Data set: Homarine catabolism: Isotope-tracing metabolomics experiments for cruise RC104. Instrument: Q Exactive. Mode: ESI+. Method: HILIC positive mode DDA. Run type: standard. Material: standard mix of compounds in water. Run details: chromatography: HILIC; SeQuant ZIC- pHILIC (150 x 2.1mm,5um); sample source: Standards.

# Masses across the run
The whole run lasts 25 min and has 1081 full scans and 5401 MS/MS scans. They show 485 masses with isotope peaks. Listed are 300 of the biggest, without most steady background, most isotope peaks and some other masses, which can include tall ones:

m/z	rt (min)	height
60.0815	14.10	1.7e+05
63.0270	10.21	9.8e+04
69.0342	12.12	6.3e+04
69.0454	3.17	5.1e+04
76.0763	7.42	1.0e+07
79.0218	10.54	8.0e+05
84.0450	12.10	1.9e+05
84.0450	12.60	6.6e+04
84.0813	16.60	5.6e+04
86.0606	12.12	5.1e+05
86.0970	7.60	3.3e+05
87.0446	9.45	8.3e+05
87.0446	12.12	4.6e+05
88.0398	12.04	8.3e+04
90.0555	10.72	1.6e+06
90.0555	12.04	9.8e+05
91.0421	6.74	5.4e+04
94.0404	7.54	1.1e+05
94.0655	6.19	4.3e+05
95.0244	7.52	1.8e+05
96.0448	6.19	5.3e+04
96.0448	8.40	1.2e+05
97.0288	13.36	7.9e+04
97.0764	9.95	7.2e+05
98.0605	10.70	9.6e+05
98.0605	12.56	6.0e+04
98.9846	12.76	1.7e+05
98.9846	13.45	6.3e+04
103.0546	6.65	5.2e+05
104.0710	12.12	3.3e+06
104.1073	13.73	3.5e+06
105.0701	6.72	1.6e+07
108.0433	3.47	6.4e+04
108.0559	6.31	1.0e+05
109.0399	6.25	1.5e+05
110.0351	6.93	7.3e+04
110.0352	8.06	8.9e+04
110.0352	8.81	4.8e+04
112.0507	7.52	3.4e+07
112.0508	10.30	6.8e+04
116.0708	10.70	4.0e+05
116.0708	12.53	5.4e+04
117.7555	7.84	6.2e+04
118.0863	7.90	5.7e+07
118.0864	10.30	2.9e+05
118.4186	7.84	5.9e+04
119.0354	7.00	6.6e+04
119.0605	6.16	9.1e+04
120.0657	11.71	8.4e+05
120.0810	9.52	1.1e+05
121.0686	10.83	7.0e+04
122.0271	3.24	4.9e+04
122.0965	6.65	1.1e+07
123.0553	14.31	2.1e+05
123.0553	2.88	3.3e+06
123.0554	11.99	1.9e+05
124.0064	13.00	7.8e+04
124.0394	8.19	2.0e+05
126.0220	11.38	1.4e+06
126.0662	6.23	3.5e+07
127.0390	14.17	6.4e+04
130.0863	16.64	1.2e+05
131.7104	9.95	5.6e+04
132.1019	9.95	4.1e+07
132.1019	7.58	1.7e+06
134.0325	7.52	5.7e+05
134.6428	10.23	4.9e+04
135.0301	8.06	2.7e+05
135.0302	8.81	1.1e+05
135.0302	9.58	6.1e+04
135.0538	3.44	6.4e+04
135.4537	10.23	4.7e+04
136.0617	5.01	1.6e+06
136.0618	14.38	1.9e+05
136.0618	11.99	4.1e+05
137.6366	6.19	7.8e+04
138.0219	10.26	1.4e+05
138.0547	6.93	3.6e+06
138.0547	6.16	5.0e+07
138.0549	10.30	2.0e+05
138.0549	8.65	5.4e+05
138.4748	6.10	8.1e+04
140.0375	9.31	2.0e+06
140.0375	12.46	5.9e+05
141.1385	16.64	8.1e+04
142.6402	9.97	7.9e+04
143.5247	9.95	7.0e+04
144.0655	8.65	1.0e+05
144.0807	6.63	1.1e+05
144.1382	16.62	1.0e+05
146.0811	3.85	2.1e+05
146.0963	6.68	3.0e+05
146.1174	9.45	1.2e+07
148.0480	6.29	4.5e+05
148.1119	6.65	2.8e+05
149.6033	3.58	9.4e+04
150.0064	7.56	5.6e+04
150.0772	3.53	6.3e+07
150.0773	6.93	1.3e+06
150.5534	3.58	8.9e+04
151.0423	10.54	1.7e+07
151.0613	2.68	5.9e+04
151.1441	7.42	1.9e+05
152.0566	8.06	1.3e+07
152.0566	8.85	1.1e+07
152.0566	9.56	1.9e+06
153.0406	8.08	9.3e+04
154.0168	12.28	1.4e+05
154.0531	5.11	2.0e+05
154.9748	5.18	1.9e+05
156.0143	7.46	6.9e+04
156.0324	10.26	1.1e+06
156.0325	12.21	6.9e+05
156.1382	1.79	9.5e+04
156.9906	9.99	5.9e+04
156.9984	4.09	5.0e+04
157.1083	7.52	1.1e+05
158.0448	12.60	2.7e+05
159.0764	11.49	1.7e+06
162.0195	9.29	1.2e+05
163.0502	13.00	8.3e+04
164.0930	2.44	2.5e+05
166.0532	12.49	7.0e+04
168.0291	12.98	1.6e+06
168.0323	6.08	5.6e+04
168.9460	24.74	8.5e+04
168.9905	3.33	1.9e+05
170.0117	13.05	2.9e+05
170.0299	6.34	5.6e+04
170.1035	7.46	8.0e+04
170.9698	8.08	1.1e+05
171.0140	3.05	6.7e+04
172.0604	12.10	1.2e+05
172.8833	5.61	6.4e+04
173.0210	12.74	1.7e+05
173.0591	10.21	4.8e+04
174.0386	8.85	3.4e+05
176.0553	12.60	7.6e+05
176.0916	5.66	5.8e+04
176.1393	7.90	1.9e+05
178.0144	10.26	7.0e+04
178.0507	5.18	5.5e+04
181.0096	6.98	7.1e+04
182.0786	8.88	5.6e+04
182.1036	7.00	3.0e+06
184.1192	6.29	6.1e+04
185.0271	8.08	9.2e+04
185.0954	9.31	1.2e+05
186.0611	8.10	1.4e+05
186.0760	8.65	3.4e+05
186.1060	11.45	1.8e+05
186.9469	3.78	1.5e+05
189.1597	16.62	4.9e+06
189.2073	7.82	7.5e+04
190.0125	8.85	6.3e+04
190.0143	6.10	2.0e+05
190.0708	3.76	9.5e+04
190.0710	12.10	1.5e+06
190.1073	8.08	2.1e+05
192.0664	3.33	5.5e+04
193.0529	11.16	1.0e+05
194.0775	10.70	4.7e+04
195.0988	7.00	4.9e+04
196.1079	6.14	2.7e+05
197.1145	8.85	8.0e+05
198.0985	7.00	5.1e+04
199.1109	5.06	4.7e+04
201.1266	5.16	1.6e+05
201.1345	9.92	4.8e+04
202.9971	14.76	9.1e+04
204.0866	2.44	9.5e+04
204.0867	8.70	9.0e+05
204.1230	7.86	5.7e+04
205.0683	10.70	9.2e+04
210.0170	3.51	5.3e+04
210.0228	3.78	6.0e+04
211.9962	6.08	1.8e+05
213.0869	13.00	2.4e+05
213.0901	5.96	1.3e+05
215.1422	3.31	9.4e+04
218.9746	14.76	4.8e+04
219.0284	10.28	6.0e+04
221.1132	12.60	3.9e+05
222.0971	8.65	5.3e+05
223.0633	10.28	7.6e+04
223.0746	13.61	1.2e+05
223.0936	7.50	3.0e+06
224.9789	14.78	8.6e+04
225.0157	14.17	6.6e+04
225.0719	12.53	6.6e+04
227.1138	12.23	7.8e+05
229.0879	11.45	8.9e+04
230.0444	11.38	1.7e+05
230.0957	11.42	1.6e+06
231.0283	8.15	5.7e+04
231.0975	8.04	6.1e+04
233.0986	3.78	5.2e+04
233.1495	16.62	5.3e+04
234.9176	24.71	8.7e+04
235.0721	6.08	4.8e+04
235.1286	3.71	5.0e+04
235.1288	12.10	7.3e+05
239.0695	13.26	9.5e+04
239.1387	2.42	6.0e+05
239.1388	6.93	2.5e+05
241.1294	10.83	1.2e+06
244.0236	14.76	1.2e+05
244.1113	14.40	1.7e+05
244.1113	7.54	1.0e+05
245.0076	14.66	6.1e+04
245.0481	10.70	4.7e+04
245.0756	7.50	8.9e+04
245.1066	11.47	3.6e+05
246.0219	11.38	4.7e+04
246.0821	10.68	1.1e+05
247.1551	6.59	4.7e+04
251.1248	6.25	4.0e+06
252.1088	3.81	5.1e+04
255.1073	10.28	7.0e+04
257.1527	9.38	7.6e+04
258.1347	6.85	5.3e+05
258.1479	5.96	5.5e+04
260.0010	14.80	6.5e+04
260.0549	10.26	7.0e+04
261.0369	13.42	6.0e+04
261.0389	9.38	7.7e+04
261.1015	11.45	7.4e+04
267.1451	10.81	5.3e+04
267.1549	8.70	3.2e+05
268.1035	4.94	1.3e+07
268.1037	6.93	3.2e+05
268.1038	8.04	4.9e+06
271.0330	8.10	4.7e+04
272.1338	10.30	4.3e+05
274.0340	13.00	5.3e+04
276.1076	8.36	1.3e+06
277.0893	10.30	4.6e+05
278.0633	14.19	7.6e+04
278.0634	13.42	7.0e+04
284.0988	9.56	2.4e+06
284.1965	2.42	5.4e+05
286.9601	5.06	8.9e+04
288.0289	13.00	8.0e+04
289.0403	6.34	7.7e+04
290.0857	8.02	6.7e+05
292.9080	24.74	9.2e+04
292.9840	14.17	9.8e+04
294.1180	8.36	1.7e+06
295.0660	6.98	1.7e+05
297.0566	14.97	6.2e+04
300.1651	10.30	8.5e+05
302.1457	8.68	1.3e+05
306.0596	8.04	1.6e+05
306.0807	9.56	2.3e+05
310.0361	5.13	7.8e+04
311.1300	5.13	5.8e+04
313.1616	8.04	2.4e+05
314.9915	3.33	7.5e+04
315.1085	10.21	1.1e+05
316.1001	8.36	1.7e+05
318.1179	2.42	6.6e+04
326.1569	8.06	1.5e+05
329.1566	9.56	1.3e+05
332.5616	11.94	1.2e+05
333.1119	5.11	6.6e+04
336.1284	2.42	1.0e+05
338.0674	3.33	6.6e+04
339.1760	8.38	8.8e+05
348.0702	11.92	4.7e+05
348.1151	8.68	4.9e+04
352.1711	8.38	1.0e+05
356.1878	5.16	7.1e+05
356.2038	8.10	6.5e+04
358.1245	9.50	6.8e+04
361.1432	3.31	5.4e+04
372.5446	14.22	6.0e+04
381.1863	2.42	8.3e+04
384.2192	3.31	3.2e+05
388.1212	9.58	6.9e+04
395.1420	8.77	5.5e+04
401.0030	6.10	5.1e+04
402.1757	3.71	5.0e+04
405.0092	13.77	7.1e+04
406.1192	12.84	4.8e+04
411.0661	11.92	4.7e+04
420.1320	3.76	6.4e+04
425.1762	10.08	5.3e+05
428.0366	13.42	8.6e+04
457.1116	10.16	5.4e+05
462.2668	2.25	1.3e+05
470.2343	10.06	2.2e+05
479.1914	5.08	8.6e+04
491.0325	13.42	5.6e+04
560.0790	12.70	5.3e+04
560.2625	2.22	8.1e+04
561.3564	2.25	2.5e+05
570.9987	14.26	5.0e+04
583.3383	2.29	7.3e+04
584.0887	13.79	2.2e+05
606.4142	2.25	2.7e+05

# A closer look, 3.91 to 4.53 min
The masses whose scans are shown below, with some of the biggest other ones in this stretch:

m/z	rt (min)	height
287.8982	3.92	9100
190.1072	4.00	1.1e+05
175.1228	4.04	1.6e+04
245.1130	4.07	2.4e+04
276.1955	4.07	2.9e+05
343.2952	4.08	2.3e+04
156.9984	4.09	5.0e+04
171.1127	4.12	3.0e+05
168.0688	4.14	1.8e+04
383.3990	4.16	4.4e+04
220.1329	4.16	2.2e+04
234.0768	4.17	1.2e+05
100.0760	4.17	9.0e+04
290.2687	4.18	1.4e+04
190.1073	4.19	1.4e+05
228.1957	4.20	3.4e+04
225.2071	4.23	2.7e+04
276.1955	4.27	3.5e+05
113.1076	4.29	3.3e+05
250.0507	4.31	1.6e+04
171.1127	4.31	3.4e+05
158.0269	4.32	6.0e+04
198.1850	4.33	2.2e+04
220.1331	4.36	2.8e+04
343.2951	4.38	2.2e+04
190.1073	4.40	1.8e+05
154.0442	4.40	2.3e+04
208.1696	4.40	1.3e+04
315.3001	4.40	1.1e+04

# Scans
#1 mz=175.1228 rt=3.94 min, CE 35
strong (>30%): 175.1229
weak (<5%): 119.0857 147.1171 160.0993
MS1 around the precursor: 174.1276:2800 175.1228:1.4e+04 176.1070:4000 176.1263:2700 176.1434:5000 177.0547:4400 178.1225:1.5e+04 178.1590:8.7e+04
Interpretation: Composition C11H15N2+; not identified further.
Annotated peaks: 119.0857 = C9H11+ (C2H4N2 lost); 160.0993 = C10H12N2+•; 175.1229 = C11H15N2+ (precursor)

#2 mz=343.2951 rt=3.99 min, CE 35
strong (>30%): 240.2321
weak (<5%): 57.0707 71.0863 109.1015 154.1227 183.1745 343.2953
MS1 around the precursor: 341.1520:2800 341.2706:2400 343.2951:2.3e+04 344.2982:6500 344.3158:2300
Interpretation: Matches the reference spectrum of Lauramidopropyl betaine. Formula C19H39N2O3, ion [M]+, structure CCCCCCCCCCCC(=O)NCCC[N+](C)(C)CC(=O)O. Chain, branch and double-bond positions are not determined. Compound class: Organic acids and derivatives / Carboxylic acids and derivatives.
Annotated peaks: 57.0707 = C4H9+; 71.0863 = C5H11+; 109.1015 = C8H13+; 240.2321 = C15H30NO+ (C4H9NO2 lost); 343.2953 = C19H39N2O3+ (precursor)

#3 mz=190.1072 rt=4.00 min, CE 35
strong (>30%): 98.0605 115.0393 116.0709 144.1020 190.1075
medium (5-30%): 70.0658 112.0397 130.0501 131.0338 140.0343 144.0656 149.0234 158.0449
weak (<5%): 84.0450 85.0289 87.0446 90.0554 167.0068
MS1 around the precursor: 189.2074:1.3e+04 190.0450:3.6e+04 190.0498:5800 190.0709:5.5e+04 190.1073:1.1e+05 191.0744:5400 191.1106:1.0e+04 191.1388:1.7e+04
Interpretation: Composition C8H16NO4+; not identified further. Likely class: Carboxylic acids and derivatives.
Annotated peaks: 70.0658 = C4H8N+ (C4H8O4 lost); 84.0450 = C4H6NO+ (C4H10O3 lost); 87.0446 = C4H7O2+ (C4H9NO2 lost); 98.0605 = C5H8NO+ (C3H8O3 lost); 112.0397 = C5H6NO2+; 115.0393 = C5H7O3+ (C3H9NO lost); 116.0709 = C5H10NO2+ (C3H6O2 lost); 130.0501 = C5H8NO3+ (C3H8O lost); 131.0338 = C5H7O4+ (C3H9N lost); 144.0656 = C6H10NO3+ (C2H6O lost); 144.1020 = C7H14NO2+ (CH2O2 lost); 190.1075 = C8H16NO4+ (precursor)

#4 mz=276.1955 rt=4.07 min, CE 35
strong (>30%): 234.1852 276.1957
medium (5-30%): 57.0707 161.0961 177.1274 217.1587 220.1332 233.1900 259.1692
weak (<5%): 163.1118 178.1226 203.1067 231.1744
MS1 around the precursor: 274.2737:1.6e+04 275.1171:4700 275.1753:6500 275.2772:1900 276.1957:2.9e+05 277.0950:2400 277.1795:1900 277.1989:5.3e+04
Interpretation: Composition C17H26NO2+; not identified further.
Annotated peaks: 57.0707 = C4H9+; 161.0961 = C11H13O+ (C6H13NO lost); 177.1274 = C12H17O+ (C5H9NO lost); 203.1067 = C13H15O2+ (C4H11N lost); 217.1587 = C15H21O+ (C2H5NO lost); 220.1332 = C13H18NO2+ (C4H8 lost); 233.1900 = C16H25O+ (HNCO lost); 234.1852 = C15H24NO+ (C2H2O lost); 259.1692 = C17H23O2+ (NH3 lost); 276.1957 = C17H26NO2+ (precursor)

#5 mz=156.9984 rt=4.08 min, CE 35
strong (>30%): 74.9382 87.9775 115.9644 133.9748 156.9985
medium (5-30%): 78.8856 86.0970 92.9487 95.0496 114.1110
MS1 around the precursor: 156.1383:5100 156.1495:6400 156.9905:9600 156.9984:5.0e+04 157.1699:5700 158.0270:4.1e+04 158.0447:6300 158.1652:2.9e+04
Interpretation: Likely inorganic or metal-containing ion.

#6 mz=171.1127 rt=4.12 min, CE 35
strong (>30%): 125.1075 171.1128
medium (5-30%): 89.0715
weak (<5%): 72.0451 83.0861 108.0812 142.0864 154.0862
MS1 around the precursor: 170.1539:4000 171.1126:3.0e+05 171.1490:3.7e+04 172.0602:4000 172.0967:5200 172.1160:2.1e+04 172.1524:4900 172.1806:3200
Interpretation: Composition C8H15N2O2+; not identified further.
Annotated peaks: 72.0451 = C3H6NO+ (C5H9NO lost); 89.0715 = C3H9N2O+ (C5H6O lost); 125.1075 = C7H13N2+ (CH2O2 lost); 154.0862 = C8H12NO2+ (NH3 lost); 171.1128 = C8H15N2O2+ (precursor)

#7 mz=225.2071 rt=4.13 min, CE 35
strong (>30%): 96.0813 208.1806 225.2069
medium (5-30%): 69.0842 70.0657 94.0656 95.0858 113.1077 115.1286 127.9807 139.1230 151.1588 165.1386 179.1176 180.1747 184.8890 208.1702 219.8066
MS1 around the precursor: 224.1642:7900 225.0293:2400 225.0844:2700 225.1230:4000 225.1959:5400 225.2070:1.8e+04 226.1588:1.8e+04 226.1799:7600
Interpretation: Likely formula C12H24N4 ([M+H]+, ion C12H25N4+).
Possible structures for C12H24N4 [M+H]+ (probability): 14% CC1CC2NC(C)NC3NC(C)CC(N1)C23; 10% 5,12-dimethyl-1,4,8,11-tetrazacyclotetradeca-4,11-diene, CC1=NCCNCCC(C)=NCCNCC1; 4% CC1CC2NC(C)CC3NC(C)CC(N1)N32; 72% something else
Annotated peaks: 70.0657 = C4H8N+ (C8H17N3 lost); 94.0656 = C6H8N+ (C6H17N3 lost); 95.0858 = C7H11+ (C5H14N4 lost); 96.0813 = C6H10N+ (C6H15N3 lost); 113.1077 = C6H13N2+ (C6H12N2 lost); 139.1230 = C8H15N2+ (C4H10N2 lost); 165.1386 = C10H17N2+ (C2H8N2 lost); 208.1806 = C12H22N3+ (NH3 lost); 225.2069 = C12H25N4+ (precursor)

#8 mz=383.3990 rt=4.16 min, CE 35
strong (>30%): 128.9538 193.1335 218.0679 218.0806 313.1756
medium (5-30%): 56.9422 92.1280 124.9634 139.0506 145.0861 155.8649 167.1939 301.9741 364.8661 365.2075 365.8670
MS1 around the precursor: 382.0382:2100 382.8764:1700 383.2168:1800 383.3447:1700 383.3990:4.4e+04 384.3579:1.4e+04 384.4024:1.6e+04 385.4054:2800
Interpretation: Fragments with one fitting formula: 145.0861 C7H13O3+, 139.0506 C6H7N2O2+.

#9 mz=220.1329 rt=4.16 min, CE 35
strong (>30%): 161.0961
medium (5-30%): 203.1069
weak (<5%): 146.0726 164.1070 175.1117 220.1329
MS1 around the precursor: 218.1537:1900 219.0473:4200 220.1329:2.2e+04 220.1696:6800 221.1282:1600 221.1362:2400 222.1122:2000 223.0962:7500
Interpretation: Composition C13H18NO2+; not identified further.
Annotated peaks: 161.0961 = C11H13O+ (C2H5NO lost); 203.1069 = C13H15O2+ (NH3 lost); 220.1329 = C13H18NO2+ (precursor)

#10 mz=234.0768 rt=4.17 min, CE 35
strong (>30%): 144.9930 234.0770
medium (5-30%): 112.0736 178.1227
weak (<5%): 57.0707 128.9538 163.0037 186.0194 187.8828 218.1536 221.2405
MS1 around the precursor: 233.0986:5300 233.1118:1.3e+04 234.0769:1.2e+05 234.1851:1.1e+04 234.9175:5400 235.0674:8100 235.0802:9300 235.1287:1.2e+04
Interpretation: [M+Na]+ of C7H17NO4S; best candidate, uncertain: C[N+](C)(CCO)CCCS(=O)(=O)[O-]. Likely class: Organic sulfonic acids and derivatives.
Possible structures for C7H17NO4S [M+Na]+ (probability): 54% C[N+](C)(CCO)CCCS(=O)(=O)[O-]; 46% something else
Annotated peaks: 112.0736 = C4H11NNaO+ (C3H6O3S lost); 144.9930 = C3H6NaO3S+ (C4H11NO lost); 234.0770 = C7H17NNaO4S+ (precursor)

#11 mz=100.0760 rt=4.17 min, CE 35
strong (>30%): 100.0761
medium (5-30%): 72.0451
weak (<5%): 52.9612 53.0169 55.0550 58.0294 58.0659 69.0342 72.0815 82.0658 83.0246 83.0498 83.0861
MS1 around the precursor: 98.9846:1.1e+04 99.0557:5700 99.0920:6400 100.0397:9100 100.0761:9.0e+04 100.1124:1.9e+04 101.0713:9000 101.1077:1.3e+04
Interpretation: Likely formula C5H9NO ([M+H]+, ion C5H10NO+).
Possible structures for C5H9NO [M+H]+ (probability): 17% Butyl isocyanate, CCCCN=C=O; 7% 4-ethylazetidin-2-one, CCC1CC(=O)N1; 76% something else
Annotated peaks: 55.0550 = C4H7+ (CH3NO lost); 58.0294 = C2H4NO+ (C3H6 lost); 58.0659 = C3H8N+ (C2H2O lost); 69.0342 = C4H5O+ (CH5N lost); 72.0451 = C3H6NO+ (C2H4 lost); 72.0815 = C4H10N+ (CO lost); 82.0658 = C5H8N+ (H2O lost); 83.0498 = C5H7O+ (NH3 lost); 100.0761 = C5H10NO+ (precursor)

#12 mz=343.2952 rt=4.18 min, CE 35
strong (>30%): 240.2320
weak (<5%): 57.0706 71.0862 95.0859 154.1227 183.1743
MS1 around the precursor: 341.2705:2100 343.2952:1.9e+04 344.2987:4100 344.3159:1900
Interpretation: Neutral formula C19H38N2O3 ([M+H]+); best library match Lauramidopropyl betaine, SMILES CCCCCCCCCCCC(=O)NCCC[N+](C)(C)CC(=O)[O-]. Chain, branch and double-bond positions are not determined. Compound class: Carboxylic acids and derivatives.
Annotated peaks: 57.0706 = C4H9+; 71.0862 = C5H11+; 95.0859 = C7H11+; 183.1743 = C12H23O+ (C7H16N2O2 lost); 240.2320 = C15H30NO+ (C4H9NO2 lost)

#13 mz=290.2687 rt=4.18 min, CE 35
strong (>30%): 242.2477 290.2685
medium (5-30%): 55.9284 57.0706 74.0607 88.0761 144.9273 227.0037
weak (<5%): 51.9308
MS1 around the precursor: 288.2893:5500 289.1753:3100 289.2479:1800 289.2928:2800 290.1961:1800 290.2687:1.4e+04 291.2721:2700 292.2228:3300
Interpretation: Composition C16H36NO3+; not identified further.
Possible structures for C16H36NO3 [M]+ (probability): 15% dodecyl-hydroxy-bis(2-hydroxyethyl)azanium, CCCCCCCCCCCC[N+](O)(CCO)CCO; 4% CCCCCCCCCCCC[N+](CO)(CO)CCO (in silico); 81% something else
Annotated peaks: 57.0706 = C4H9+; 74.0607 = C3H8NO+; 88.0761 = C4H10NO+; 242.2477 = C15H32NO+ (CH4O2 lost); 290.2685 = C16H36NO3+ (precursor)

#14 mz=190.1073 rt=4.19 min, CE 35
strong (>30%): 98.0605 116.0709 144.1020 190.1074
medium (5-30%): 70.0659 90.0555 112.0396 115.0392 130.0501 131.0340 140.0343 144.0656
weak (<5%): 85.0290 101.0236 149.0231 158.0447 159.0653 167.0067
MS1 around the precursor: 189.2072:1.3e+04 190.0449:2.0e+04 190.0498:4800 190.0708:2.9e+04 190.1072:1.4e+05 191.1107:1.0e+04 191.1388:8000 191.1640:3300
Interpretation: Composition C8H16NO4+; not identified further. Likely class: Carboxylic acids and derivatives.
Annotated peaks: 70.0659 = C4H8N+ (C4H8O4 lost); 85.0290 = C4H5O2+ (C4H11NO2 lost); 90.0555 = C3H8NO2+ (C5H8O2 lost); 98.0605 = C5H8NO+ (C3H8O3 lost); 112.0396 = C5H6NO2+; 115.0392 = C5H7O3+ (C3H9NO lost); 116.0709 = C5H10NO2+ (C3H6O2 lost); 130.0501 = C5H8NO3+ (C3H8O lost); 131.0340 = C5H7O4+ (C3H9N lost); 144.0656 = C6H10NO3+ (C2H6O lost); 144.1020 = C7H14NO2+ (CH2O2 lost); 159.0653 = C7H11O4+ (CH5N lost); 190.1074 = C8H16NO4+ (precursor)

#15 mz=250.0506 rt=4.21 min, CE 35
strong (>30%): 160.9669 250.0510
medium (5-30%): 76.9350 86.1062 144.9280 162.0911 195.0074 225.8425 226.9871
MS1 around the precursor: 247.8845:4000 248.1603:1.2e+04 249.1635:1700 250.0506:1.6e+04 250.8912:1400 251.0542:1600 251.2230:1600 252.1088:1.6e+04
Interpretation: Likely inorganic or metal-containing ion.

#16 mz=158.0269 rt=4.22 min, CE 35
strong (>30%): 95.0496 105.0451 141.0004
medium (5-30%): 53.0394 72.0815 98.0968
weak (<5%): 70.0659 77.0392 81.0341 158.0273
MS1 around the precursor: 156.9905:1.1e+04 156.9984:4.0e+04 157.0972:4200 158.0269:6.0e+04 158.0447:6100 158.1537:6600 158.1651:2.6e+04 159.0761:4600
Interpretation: Composition C6H8NO2S+; not identified further. Likely class: Benzene and substituted derivatives.
Annotated peaks: 53.0394 = C4H5+ (C2H3NO2S lost); 77.0392 = C6H5+ (H3NO2S lost); 95.0496 = C6H7O+ (HNOS lost); 141.0004 = C6H5O2S+ (NH3 lost); 158.0273 = C6H8NO2S+ (precursor)

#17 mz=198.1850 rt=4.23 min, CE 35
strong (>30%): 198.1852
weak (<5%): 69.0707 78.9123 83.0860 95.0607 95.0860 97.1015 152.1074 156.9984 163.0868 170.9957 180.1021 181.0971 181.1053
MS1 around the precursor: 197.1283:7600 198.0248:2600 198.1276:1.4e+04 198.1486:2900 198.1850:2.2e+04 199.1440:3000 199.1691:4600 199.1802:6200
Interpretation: Tentative composition C12H24NO+. The spectrum may be mixed.

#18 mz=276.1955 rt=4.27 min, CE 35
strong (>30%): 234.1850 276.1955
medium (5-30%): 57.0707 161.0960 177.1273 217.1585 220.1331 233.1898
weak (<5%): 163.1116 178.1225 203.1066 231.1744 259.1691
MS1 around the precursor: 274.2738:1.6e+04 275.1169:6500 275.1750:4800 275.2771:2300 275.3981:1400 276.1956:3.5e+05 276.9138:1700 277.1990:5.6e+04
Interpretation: Composition C17H26NO2+; not identified further.
Possible structures for C17H25NO2 [M+H]+ (probability): 10% CC(C)(C)c1cc(C2CC(=O)N2)cc(C(C)(C)C)c1O (in silico); 3% 3-(3,5-ditert-butyl-2-hydroxyphenyl)prop-2-enamide, CC(C)(C)c1cc(C=CC(N)=O)c(O)c(C(C)(C)C)c1; 87% something else
Annotated peaks: 57.0707 = C4H9+; 161.0960 = C11H13O+ (C6H13NO lost); 177.1273 = C12H17O+ (C5H9NO lost); 217.1585 = C15H21O+ (C2H5NO lost); 220.1331 = C13H18NO2+ (C4H8 lost); 233.1898 = C16H25O+ (HNCO lost); 234.1850 = C15H24NO+ (C2H2O lost); 259.1691 = C17H23O2+ (NH3 lost); 276.1955 = C17H26NO2+ (precursor)

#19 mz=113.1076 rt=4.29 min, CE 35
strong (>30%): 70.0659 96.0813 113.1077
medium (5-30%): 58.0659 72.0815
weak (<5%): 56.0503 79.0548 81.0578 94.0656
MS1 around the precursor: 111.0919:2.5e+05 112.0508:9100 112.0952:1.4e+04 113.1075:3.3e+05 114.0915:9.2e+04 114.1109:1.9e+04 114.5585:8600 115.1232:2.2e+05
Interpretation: Likely formula C6H12N2 ([M+H]+, ion C6H13N2+).
Annotated peaks: 58.0659 = C3H8N+ (C3H5N lost); 70.0659 = C4H8N+ (C2H5N lost); 72.0815 = C4H10N+ (C2H3N lost); 96.0813 = C6H10N+ (NH3 lost); 113.1077 = C6H13N2+ (precursor)

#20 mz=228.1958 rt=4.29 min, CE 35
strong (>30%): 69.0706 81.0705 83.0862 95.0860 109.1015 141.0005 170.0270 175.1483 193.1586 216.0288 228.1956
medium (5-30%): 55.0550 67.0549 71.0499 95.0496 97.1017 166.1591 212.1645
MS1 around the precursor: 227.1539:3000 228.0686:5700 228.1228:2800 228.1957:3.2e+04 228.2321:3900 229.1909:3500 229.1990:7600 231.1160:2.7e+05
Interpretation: Likely formula C13H25NO2 ([M+H]+, ion C13H26NO2+).
Possible structures for C13H25NO2 [M+H]+ (probability): 33% 13-aminotridec-8-enoic acid, NCCCCC=CCCCCCCC(=O)O; 67% something else
Annotated peaks: 55.0550 = C4H7+ (C9H19NO2 lost); 67.0549 = C5H7+ (C8H19NO2 lost); 69.0706 = C5H9+ (C8H17NO2 lost); 71.0499 = C4H7O+ (C9H19NO lost); 81.0705 = C6H9+ (C7H17NO2 lost); 83.0862 = C6H11+ (C7H15NO2 lost); 95.0496 = C6H7O+; 95.0860 = C7H11+ (C6H15NO2 lost); 97.1017 = C7H13+ (C6H13NO2 lost); 109.1015 = C8H13+ (C5H13NO2 lost); 166.1591 = C11H20N+ (C2H6O2 lost); 175.1483 = C13H19+ (2 H2O + NH3 lost); 193.1586 = C13H21O+ (H2O + NH3 lost); 212.1645 = C12H22NO2+ (CH4 lost); 228.1956 = C13H26NO2+ (precursor)

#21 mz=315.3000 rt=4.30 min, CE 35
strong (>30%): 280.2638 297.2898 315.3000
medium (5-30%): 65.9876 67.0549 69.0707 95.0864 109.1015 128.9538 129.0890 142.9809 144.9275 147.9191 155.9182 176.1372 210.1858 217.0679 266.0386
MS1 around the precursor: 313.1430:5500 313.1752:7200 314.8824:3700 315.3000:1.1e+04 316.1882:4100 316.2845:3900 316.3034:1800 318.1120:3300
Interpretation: Composition C18H39N2O2+; not identified further.

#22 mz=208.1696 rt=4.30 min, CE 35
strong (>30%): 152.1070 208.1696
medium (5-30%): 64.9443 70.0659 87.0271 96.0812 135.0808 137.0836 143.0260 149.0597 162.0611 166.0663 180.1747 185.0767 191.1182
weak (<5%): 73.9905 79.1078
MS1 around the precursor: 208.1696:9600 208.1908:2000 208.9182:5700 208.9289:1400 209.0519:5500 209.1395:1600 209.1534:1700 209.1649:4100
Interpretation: Tentative composition C13H22NO+. The call may need more than this one scan.
Possible structures for C13H21NO [M+H]+ (probability): 15% 4-[2-(tert-butylamino)ethyl]-2-methylphenol, Cc1cc(CCNC(C)(C)C)ccc1O; 4% 4-[3-(tert-butylamino)propyl]phenol, CC(C)(C)NCCCc1ccc(O)cc1; 81% something else
Annotated peaks: 70.0659 = C4H8N+ (C9H14O lost); 96.0812 = C6H10N+ (C7H12O lost); 135.0808 = C9H11O+ (C4H11N lost); 137.0836 = C8H11NO+•; 152.1070 = C9H14NO+ (C4H8 lost); 180.1747 = C12H22N+ (CO lost); 208.1696 = C13H22NO+ (precursor)

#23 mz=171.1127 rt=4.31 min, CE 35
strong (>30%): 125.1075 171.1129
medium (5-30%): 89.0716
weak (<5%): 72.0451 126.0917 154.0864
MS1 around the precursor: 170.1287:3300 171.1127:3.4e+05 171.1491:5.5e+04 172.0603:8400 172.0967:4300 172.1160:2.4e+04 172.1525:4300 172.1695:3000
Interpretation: Likely formula C8H14N2O2 ([M+H]+, ion C8H15N2O2+). Likely class: Carboxylic acids and derivatives.
Annotated peaks: 72.0451 = C3H6NO+ (C5H9NO lost); 89.0716 = C3H9N2O+ (C5H6O lost); 125.1075 = C7H13N2+ (CH2O2 lost); 154.0864 = C8H12NO2+ (NH3 lost); 171.1129 = C8H15N2O2+ (precursor)

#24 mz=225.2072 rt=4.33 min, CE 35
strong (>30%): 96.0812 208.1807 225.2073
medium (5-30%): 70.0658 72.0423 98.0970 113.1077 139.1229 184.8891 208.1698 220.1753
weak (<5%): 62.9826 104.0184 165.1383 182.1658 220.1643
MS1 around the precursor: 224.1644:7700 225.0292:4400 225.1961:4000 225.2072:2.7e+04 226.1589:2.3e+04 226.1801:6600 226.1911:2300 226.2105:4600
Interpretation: Likely formula C12H24N4 ([M+H]+, ion C12H25N4+).
Possible structures for C12H24N4 [M+H]+ (probability): 14% CC1CC2NC(C)NC3NC(C)CC(N1)C23; 10% 5,12-dimethyl-1,4,8,11-tetrazacyclotetradeca-4,11-diene, CC1=NCCNCCC(C)=NCCNCC1; 4% CC1CC2NC(C)CC3NC(C)CC(N1)N32; 72% something else
Annotated peaks: 70.0658 = C4H8N+ (C8H17N3 lost); 96.0812 = C6H10N+ (C6H15N3 lost); 98.0970 = C6H12N+ (C6H13N3 lost); 113.1077 = C6H13N2+ (C6H12N2 lost); 139.1229 = C8H15N2+ (C4H10N2 lost); 165.1383 = C10H17N2+ (C2H8N2 lost); 182.1658 = C10H20N3+ (C2H5N lost); 208.1807 = C12H22N3+ (NH3 lost); 225.2073 = C12H25N4+ (precursor)

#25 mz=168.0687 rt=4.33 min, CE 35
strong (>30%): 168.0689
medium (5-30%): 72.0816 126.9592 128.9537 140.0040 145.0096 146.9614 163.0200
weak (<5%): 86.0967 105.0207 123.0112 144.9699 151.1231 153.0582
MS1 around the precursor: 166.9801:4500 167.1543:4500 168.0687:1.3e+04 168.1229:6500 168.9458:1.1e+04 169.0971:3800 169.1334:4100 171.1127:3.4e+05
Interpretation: Tentative composition C5H14NO3S+. May be an in-source fragment. The spectrum may be mixed.

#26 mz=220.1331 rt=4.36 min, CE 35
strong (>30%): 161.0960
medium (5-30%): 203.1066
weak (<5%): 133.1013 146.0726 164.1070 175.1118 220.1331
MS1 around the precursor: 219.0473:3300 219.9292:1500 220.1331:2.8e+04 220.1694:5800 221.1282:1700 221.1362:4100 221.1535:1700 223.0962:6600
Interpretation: Composition C13H18NO2+; not identified further.
Annotated peaks: 161.0960 = C11H13O+ (C2H5NO lost); 203.1066 = C13H15O2+ (NH3 lost); 220.1331 = C13H18NO2+ (precursor)

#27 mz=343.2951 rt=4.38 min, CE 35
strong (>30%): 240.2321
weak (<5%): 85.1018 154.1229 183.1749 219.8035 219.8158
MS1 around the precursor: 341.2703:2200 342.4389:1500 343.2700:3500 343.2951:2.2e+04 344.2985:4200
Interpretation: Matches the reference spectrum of Lauramidopropyl betaine. Formula C19H39N2O3, ion [M]+, structure CCCCCCCCCCCC(=O)NCCC[N+](C)(C)CC(=O)O. Chain isomers are possible. (Organic acids and derivatives > Carboxylic acids and derivatives).
Annotated peaks: 85.1018 = C6H13+; 240.2321 = C15H30NO+ (C4H9NO2 lost)

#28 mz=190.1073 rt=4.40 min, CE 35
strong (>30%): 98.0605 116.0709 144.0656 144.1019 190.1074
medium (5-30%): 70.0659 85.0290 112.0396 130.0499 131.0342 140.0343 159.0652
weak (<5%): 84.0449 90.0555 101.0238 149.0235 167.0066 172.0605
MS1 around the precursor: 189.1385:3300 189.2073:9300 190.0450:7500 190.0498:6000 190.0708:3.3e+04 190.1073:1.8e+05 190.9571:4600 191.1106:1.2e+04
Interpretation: Composition C8H16NO4+; not identified further. Likely class: Carboxylic acids and derivatives.
Annotated peaks: 70.0659 = C4H8N+ (C4H8O4 lost); 85.0290 = C4H5O2+ (C4H11NO2 lost); 90.0555 = C3H8NO2+ (C5H8O2 lost); 98.0605 = C5H8NO+ (C3H8O3 lost); 101.0238 = C4H5O3+ (C4H11NO lost); 112.0396 = C5H6NO2+; 116.0709 = C5H10NO2+ (C3H6O2 lost); 130.0499 = C5H8NO3+ (C3H8O lost); 131.0342 = C5H7O4+ (C3H9N lost); 144.0656 = C6H10NO3+ (C2H6O lost); 144.1019 = C7H14NO2+ (CH2O2 lost); 159.0652 = C7H11O4+ (CH5N lost); 190.1074 = C8H16NO4+ (precursor)

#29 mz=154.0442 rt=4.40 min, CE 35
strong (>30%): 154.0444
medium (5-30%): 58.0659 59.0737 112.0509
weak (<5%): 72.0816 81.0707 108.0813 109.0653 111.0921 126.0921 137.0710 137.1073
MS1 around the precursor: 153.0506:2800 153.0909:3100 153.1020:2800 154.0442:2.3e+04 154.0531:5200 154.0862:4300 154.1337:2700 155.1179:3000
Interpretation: Fragments with one fitting formula: 109.0653 C7H9O+.

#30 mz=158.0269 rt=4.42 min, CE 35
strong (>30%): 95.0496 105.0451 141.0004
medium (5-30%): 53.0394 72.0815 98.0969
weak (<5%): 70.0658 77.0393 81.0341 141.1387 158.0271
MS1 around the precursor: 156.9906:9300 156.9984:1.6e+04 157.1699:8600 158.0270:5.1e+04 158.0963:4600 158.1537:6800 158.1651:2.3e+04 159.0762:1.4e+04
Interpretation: Composition C6H8NO2S+; not identified further. Likely class: Benzene and substituted derivatives.
Annotated peaks: 53.0394 = C4H5+ (C2H3NO2S lost); 77.0393 = C6H5+ (H3NO2S lost); 95.0496 = C6H7O+ (HNOS lost); 141.0004 = C6H5O2S+ (NH3 lost); 158.0271 = C6H8NO2S+ (precursor)

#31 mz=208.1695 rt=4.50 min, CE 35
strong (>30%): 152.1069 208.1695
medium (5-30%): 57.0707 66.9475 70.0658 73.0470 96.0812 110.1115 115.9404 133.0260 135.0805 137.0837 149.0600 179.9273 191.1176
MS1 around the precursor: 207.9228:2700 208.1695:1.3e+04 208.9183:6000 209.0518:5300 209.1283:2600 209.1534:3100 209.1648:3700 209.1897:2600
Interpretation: Composition C13H22NO+; not identified further.
Possible structures for C13H21NO [M+H]+ (probability): 10% 4-[2-(tert-butylamino)ethyl]-2-methylphenol, Cc1cc(CCNC(C)(C)C)ccc1O; 6% 4-[3-(tert-butylamino)propyl]phenol, CC(C)(C)NCCCc1ccc(O)cc1; 84% something else
Annotated peaks: 57.0707 = C4H9+ (C9H13NO lost); 70.0658 = C4H8N+ (C9H14O lost); 96.0812 = C6H10N+ (C7H12O lost); 135.0805 = C9H11O+ (C4H11N lost); 137.0837 = C8H11NO+•; 152.1069 = C9H14NO+ (C4H8 lost); 208.1695 = C13H22NO+ (precursor)

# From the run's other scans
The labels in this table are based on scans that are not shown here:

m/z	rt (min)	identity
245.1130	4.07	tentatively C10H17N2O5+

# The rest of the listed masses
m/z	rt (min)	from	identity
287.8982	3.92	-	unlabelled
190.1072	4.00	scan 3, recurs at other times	C8H16NO4+ (perhaps background, or a peak's tail)
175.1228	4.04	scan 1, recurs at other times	C11H15N2+ (perhaps background, or a peak's tail)
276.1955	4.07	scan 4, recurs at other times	C17H26NO2+ (perhaps background, or a peak's tail)
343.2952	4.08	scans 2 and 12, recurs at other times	putatively Lauramidopropyl betaine or an isomer, C19H39N2O3 [M]+, usually a lab contaminant (perhaps background, or a peak's tail)
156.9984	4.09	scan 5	probably an inorganic or metal-containing ion
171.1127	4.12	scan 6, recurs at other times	C8H15N2O2+ (perhaps background, or a peak's tail)
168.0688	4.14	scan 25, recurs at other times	tentatively C5H14NO3S+ (the spectrum may be mixed) (perhaps background, or a peak's tail)
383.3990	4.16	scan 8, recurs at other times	unlabelled (perhaps background, or a peak's tail)
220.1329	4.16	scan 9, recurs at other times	C13H18NO2+ (perhaps background, or a peak's tail)
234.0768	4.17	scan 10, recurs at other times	tentatively C[N+](C)(CCO)CCCS(=O)(=O)[O-], C7H17NO4S [M+Na]+, usually a lab contaminant (perhaps background, or a peak's tail)
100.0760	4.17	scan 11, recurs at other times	probably C5H9NO [M+H]+ (perhaps background, or a peak's tail)
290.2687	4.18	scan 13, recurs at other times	C16H36NO3+ (perhaps background, or a peak's tail)
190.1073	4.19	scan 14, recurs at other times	C8H16NO4+ (perhaps background, or a peak's tail)
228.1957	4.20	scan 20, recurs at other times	probably C13H25NO2 [M+H]+ (perhaps background, or a peak's tail)
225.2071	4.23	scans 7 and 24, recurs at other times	probably C12H24N4 [M+H]+ (perhaps background, or a peak's tail)
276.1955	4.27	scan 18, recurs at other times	C17H26NO2+ (perhaps background, or a peak's tail)
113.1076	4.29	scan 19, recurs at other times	probably C6H12N2 [M+H]+ (perhaps background, or a peak's tail)
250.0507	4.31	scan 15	probably an inorganic or metal-containing ion
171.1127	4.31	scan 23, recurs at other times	probably C8H14N2O2 [M+H]+ (perhaps background, or a peak's tail)
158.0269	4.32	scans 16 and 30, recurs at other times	C6H8NO2S+ (perhaps background, or a peak's tail)
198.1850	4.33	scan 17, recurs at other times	tentatively C12H24NO+ (the spectrum may be mixed) (perhaps background, or a peak's tail)
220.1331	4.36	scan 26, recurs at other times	C13H18NO2+ (perhaps background, or a peak's tail)
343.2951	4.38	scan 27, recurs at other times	putatively Lauramidopropyl betaine or an isomer, C19H39N2O3 [M]+, usually a lab contaminant (perhaps background, or a peak's tail)
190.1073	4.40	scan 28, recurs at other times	C8H16NO4+ (perhaps background, or a peak's tail)
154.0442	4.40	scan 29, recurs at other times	unlabelled (perhaps background, or a peak's tail)
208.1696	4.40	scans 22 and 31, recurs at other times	tentatively C13H22NO+ (perhaps background, or a peak's tail)
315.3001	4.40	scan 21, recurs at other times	probably C18H39N2O2+ (perhaps background, or a peak's tail)